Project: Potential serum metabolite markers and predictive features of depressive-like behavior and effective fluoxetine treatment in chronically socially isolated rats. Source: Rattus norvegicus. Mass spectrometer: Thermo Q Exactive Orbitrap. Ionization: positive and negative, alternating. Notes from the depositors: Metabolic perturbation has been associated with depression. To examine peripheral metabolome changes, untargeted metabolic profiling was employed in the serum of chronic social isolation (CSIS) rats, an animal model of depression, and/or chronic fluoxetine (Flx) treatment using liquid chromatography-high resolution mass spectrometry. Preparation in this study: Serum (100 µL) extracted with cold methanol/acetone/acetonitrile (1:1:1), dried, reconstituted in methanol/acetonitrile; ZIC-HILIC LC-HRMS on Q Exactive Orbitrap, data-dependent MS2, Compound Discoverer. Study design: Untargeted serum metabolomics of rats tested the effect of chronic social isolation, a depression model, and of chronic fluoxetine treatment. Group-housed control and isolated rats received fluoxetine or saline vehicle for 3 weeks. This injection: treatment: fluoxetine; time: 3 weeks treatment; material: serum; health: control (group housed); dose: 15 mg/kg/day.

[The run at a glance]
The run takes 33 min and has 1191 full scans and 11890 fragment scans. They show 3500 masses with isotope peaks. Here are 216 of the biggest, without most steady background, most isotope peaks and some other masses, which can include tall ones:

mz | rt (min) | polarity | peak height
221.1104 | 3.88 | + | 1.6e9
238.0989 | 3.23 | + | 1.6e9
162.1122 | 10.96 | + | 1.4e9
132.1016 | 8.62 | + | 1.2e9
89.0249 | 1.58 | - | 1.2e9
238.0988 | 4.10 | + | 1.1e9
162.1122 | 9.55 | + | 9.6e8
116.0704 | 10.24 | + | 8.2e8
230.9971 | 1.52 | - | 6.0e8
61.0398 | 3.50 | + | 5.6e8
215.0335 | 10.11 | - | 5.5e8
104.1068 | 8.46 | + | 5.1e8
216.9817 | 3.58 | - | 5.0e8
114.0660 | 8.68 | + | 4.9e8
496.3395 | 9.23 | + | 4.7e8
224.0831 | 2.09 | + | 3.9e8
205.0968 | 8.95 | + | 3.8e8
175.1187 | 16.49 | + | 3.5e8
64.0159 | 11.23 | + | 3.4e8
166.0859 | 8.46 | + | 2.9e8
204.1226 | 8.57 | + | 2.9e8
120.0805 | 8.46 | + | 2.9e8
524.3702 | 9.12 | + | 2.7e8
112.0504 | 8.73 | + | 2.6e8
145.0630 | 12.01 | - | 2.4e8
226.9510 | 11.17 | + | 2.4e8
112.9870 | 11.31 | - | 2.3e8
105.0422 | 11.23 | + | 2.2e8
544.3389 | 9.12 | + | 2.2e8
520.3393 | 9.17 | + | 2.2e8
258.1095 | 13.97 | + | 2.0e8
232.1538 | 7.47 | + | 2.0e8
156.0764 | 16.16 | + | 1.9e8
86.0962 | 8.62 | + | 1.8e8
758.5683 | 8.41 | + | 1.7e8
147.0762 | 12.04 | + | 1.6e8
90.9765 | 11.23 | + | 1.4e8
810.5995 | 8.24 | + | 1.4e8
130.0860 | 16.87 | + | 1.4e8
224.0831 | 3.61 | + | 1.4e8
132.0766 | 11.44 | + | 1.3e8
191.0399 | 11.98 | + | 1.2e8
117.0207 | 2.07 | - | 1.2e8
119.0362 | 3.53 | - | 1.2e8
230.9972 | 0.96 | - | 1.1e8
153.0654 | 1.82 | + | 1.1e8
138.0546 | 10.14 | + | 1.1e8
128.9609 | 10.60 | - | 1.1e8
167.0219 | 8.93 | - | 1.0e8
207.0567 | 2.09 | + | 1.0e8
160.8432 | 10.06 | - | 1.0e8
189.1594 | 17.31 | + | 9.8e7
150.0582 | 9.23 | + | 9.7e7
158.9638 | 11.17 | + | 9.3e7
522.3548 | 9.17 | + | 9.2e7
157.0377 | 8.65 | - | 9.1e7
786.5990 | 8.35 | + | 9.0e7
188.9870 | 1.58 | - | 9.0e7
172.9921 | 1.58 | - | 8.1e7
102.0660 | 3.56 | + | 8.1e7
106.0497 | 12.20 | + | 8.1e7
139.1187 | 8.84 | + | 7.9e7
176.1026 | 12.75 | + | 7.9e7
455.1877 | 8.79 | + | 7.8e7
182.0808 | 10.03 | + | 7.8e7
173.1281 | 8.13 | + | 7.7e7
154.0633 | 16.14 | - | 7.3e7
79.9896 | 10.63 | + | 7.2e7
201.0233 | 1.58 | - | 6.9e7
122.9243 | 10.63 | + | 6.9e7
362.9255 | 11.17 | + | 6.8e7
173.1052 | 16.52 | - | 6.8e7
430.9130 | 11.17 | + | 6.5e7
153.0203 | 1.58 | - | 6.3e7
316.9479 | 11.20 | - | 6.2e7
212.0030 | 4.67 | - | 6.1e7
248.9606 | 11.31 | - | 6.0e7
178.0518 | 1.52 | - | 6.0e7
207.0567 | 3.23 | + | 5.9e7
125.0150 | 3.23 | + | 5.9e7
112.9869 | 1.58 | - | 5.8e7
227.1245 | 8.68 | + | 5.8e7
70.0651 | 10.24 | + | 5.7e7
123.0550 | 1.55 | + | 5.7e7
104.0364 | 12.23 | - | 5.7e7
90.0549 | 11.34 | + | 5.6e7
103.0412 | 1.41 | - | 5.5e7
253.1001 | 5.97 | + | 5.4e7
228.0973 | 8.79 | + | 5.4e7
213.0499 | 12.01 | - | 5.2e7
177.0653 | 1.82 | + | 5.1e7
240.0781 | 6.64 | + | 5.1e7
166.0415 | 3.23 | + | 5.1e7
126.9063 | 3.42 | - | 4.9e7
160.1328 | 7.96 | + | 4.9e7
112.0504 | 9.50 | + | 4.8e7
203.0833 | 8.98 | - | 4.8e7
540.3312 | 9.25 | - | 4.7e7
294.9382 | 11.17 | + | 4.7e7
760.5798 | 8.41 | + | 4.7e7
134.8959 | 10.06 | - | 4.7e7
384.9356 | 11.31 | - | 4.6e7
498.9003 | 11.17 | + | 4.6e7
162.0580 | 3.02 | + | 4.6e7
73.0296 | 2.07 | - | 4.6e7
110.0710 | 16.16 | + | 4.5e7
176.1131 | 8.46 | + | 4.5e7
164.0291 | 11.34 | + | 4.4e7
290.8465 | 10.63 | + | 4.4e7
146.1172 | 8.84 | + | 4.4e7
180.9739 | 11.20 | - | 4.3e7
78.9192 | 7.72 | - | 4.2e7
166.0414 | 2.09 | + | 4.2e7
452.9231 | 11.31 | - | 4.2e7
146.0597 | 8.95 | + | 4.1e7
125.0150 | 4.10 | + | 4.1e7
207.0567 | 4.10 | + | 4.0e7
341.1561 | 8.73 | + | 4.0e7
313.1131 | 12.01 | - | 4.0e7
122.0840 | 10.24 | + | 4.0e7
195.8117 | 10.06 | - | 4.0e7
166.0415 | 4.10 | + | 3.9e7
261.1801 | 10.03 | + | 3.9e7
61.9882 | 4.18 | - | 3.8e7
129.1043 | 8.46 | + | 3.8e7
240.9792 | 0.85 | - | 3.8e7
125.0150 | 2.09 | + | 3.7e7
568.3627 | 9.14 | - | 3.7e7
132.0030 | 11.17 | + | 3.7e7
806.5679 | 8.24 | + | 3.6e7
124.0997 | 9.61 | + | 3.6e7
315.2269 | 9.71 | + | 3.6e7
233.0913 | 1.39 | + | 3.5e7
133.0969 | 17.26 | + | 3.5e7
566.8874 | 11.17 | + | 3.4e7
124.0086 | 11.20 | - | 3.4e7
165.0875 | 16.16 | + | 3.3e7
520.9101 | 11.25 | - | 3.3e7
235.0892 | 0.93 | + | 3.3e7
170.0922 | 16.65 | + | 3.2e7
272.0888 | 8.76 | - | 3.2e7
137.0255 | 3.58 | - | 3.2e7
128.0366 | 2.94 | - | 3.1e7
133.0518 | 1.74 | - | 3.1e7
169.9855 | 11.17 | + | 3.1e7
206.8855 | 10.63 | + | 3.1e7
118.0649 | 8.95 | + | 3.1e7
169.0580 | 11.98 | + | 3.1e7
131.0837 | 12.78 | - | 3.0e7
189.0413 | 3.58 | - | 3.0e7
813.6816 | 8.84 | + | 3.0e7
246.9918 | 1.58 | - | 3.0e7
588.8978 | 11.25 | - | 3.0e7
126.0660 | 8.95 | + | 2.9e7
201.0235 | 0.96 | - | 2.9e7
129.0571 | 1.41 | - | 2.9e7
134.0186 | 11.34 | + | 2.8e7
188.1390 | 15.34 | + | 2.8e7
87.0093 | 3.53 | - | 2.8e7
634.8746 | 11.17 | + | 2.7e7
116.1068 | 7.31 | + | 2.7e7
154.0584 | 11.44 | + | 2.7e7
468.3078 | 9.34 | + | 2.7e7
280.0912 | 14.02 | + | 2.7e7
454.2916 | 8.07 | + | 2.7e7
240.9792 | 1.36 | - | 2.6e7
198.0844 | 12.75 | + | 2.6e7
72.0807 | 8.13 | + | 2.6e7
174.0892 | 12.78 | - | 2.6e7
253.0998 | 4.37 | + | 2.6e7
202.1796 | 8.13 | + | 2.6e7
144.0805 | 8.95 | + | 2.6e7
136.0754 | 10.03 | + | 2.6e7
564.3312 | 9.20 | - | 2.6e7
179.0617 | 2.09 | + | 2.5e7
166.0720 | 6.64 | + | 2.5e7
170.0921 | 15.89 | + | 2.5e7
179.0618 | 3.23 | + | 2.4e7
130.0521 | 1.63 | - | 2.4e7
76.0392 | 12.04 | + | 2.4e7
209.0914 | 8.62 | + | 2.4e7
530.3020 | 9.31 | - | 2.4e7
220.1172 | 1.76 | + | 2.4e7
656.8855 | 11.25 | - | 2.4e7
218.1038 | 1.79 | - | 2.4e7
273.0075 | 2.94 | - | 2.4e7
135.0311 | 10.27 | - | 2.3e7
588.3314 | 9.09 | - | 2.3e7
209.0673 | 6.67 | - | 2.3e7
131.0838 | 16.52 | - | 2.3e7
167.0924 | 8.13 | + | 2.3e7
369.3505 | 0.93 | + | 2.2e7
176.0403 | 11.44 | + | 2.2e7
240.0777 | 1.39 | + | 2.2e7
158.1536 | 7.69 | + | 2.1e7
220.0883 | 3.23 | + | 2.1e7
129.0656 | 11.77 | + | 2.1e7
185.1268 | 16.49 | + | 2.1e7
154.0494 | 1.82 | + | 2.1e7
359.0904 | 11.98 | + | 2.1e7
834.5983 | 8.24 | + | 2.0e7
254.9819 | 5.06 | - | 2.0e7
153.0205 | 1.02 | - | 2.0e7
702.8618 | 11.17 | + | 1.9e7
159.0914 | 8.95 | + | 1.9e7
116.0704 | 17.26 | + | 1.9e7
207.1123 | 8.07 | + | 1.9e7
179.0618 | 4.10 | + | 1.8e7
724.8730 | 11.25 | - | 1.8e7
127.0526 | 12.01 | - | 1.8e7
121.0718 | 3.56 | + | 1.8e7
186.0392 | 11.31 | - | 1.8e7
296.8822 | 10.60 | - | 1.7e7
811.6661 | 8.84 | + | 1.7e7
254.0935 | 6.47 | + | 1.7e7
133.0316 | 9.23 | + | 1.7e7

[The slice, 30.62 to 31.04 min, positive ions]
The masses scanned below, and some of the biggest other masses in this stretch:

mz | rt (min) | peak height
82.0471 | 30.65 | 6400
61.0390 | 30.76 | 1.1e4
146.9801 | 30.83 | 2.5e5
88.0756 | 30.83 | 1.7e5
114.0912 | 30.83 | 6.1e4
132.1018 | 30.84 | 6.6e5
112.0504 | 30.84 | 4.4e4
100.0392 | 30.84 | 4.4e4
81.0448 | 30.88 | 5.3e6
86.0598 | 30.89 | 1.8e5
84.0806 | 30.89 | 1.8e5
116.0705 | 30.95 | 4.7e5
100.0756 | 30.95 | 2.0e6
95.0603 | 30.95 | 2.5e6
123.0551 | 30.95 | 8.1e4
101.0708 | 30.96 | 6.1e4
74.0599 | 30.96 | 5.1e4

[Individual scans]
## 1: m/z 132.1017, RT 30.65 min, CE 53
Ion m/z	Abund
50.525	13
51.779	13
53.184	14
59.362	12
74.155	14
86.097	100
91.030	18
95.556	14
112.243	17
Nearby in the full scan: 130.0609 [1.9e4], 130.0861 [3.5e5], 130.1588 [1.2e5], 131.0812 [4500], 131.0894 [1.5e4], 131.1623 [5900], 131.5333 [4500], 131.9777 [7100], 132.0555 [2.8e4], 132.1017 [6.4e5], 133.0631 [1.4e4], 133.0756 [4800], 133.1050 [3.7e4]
Composition C6H14NO2+; not identified further. A better scan would help confirm this. Much of the strong signal is not assigned to this ion.

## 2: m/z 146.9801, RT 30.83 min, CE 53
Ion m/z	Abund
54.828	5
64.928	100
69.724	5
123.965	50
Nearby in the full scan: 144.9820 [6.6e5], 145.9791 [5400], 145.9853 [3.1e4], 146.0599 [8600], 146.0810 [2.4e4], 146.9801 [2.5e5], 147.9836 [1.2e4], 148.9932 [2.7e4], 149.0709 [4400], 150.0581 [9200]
Reads as inorganic or metal-containing ion.

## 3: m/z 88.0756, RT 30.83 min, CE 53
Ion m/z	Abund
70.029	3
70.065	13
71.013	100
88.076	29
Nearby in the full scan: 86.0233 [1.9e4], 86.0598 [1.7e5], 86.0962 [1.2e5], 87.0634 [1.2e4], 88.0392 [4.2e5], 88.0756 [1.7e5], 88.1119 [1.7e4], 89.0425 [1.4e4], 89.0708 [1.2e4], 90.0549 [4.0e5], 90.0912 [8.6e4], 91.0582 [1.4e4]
Best ion formula, uncertain: C4H10NO+. A better scan would help confirm this. Much of the strong signal is not assigned to this ion. The spectrum may be mixed.

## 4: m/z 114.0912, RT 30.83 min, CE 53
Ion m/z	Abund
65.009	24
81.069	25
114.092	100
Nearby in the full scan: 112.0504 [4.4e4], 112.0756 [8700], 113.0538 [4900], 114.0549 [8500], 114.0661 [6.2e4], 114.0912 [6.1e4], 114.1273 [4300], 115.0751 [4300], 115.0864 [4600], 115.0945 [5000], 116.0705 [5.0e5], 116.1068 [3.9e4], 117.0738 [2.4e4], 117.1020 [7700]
Best ion formula, uncertain: C6H12NO+. A better scan would help confirm this. The spectrum may be mixed.

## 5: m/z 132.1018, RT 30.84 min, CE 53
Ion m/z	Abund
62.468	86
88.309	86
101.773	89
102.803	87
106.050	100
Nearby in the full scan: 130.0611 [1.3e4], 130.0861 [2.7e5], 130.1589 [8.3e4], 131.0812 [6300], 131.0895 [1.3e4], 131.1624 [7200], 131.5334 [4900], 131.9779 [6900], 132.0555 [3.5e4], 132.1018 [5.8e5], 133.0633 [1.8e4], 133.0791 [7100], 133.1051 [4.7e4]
Composition C6H14NO2+; not identified further. A better scan would help confirm this. Much of the strong signal is not assigned to this ion.

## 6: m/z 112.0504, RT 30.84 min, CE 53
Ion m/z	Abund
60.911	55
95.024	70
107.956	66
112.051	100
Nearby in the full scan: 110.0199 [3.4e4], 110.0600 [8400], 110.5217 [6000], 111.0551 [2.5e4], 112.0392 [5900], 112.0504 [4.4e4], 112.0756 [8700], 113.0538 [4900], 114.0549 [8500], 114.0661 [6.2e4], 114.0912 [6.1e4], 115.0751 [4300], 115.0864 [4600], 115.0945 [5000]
Likely formula C4H5N3O ([M+H]+, ion C4H6N3O+).

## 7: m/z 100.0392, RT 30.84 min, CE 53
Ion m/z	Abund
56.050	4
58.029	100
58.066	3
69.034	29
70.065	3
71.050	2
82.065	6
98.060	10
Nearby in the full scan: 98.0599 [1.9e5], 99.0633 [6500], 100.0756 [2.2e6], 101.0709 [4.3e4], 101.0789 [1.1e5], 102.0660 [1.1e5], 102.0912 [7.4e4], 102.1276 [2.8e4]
Best ion formula, uncertain: C4H6NO2+. The spectrum may be mixed.
Peak assignments: 56.050: C3H6N+ loss of CO2; 58.029: C2H4NO+ loss of C2H2O

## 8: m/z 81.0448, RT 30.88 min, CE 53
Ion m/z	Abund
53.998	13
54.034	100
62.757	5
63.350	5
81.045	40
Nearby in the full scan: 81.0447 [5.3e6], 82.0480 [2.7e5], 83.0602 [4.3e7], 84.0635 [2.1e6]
Likely formula C4H4N2 ([M+H]+, ion C4H5N2+).
Peak assignments: 54.034: C3H4N+ loss of HCN; 81.045: C4H5N2+ (precursor)
Structure candidates for C4H4N2 [M+H]+, most likely first: Pyrimidine, c1cncnc1 0.29; Pyridazine, c1ccnnc1 0.07; Pyrazine, c1cnccn1 0.07; not listed 0.57

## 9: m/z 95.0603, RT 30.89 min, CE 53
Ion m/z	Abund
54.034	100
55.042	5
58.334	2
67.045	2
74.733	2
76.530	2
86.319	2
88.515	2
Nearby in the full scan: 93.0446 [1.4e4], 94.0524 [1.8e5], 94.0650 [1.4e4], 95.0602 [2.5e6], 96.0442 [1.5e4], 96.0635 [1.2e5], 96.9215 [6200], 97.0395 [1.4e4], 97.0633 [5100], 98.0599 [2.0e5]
Composition C5H7N2+; not identified further.
Peak assignments: 54.034: C3H4N+ loss of C2H3N

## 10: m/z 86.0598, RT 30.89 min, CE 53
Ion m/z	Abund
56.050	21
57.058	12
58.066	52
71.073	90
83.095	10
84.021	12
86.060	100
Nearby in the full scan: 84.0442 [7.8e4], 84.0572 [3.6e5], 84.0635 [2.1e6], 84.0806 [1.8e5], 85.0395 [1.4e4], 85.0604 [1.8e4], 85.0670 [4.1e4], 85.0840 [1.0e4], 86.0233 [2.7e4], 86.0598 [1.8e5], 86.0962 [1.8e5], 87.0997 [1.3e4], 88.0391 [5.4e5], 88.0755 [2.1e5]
Likely formula C4H7NO ([M+H]+, ion C4H8NO+). The spectrum may be mixed.

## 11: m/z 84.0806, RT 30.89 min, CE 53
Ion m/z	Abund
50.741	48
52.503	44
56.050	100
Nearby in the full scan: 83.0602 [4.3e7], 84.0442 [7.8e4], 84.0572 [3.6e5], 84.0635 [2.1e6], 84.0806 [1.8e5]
Composition C5H10N+; not identified further. A better scan would help confirm this. The spectrum may be mixed.
Peak assignments: 56.050: C3H6N+ loss of C2H4
Structure candidates for C5H9N [M+H]+, most likely first: Pentanenitrile, CCCCC#N 0.13; 2-Methylbutyronitrile, CCC(C)C#N 0.06; not listed 0.81

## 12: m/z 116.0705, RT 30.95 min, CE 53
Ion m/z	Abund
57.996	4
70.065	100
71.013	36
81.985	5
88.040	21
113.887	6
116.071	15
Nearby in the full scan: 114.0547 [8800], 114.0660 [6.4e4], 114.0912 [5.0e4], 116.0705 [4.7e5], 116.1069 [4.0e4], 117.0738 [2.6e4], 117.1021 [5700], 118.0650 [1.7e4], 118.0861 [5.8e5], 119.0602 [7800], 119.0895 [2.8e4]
Tentatively Proline, O=C(O)C1CCCN1 (C5H9NO2, [M+H]+). Likely class: Carboxylic acids and derivatives.
Peak assignments: 70.065: C4H8N+ loss of CH2O2; 71.013: C3H3O2+ loss of C2H7N; 88.040: C3H6NO2+ loss of C2H4; 116.071: C5H10NO2+ (precursor)
Structure candidates for C5H9NO2 [M+H]+, most likely first: Proline, O=C(O)C1CCCN1 0.59; not listed 0.41

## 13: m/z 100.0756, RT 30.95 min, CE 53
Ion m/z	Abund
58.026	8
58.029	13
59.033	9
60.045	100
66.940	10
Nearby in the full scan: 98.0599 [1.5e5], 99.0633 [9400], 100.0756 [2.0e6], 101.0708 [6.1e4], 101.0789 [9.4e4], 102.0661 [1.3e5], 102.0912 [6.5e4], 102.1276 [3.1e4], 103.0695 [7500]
Composition C5H10NO+; not identified further.
Peak assignments: 58.029: C2H4NO+ loss of C3H6; 60.045: C2H6NO+ loss of C3H4

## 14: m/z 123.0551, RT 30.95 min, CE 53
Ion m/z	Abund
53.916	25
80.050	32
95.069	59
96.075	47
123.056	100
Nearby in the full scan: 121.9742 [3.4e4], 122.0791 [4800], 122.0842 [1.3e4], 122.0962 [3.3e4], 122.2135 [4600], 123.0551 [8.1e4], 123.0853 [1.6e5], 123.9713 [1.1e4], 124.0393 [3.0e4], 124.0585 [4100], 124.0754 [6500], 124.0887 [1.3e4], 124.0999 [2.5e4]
Best ion formula, uncertain: C6H7N2O+. The spectrum may be mixed.

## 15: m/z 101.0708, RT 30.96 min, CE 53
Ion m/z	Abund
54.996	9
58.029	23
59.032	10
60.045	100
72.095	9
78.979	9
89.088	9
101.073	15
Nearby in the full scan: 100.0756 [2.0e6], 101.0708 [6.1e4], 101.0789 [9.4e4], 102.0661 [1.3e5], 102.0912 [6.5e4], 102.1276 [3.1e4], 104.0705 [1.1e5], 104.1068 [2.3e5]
Tentative formulas, best first: C4H9N2O+ 0.24. The spectrum may be mixed.

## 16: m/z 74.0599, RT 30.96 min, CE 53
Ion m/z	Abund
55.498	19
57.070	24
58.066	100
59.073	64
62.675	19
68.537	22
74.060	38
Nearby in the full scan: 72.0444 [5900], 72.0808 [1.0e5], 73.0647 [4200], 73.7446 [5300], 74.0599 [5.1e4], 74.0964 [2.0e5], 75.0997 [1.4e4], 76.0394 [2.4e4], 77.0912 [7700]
Composition C3H8NO+; not identified further. The spectrum may be mixed.

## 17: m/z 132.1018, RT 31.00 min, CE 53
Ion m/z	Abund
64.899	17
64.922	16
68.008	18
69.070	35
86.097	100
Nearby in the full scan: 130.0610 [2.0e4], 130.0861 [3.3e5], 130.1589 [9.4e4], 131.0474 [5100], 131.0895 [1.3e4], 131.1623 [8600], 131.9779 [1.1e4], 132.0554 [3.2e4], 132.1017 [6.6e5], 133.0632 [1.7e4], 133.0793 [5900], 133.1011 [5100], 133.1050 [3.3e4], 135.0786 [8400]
Likely formula C6H13NO2 ([M+H]+, ion C6H14NO2+). Likely class: Carboxylic acids and derivatives.
Peak assignments: 69.070: C5H9+ loss of CH5NO2; 86.097: C5H12N+ loss of CH2O2
Structure candidates for C6H13NO2 [M+H]+, most likely first: Leucine, CC(C)CC(N)C(=O)O 0.34; Norleucine, CCCCC(N)C(=O)O 0.10; Isoleucine, CCC(C)C(N)C(=O)O 0.04; not listed 0.52

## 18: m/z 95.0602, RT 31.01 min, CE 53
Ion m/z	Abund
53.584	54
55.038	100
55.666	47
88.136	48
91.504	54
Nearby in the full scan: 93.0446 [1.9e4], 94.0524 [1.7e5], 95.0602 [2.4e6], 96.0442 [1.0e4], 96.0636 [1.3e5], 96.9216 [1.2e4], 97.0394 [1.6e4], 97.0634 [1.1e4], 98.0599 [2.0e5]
Composition C5H7N2+; not identified further. A better scan would help confirm this. Much of the strong signal is not assigned to this ion.

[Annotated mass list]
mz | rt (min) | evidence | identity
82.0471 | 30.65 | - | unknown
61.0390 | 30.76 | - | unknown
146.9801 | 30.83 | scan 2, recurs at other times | probably an inorganic or metal-containing ion (perhaps background, or a peak's tail)
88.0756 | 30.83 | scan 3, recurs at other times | tentatively C4H10NO+ (the spectrum may be mixed) (perhaps background, or a peak's tail)
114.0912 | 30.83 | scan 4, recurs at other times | tentatively C6H12NO+ (the spectrum may be mixed) (perhaps background, or a peak's tail)
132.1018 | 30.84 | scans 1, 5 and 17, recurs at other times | probably C6H13NO2 [M+H]+ (perhaps background, or a peak's tail)
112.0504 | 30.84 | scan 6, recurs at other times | probably C4H5N3O [M+H]+ (perhaps background, or a peak's tail)
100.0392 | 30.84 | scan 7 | tentatively C4H6NO2+ (the spectrum may be mixed)
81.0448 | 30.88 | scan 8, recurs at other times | probably C4H4N2 [M+H]+ (perhaps background, or a peak's tail)
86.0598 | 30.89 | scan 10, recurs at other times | probably C4H7NO [M+H]+ (the spectrum may be mixed) (perhaps background, or a peak's tail)
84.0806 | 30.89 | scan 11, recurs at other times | probably C5H10N+ (the spectrum may be mixed) (perhaps background, or a peak's tail)
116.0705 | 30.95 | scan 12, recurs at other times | tentatively Proline, C5H9NO2 [M+H]+ (perhaps background, or a peak's tail)
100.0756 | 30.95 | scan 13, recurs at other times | C5H10NO+ (perhaps background, or a peak's tail)
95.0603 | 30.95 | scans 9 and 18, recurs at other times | C5H7N2+ (perhaps background, or a peak's tail)
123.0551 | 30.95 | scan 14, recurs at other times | tentatively C6H7N2O+ (the spectrum may be mixed) (perhaps background, or a peak's tail)
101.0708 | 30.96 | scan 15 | unknown
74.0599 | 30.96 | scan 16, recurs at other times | probably C3H8NO+ (the spectrum may be mixed) (perhaps background, or a peak's tail)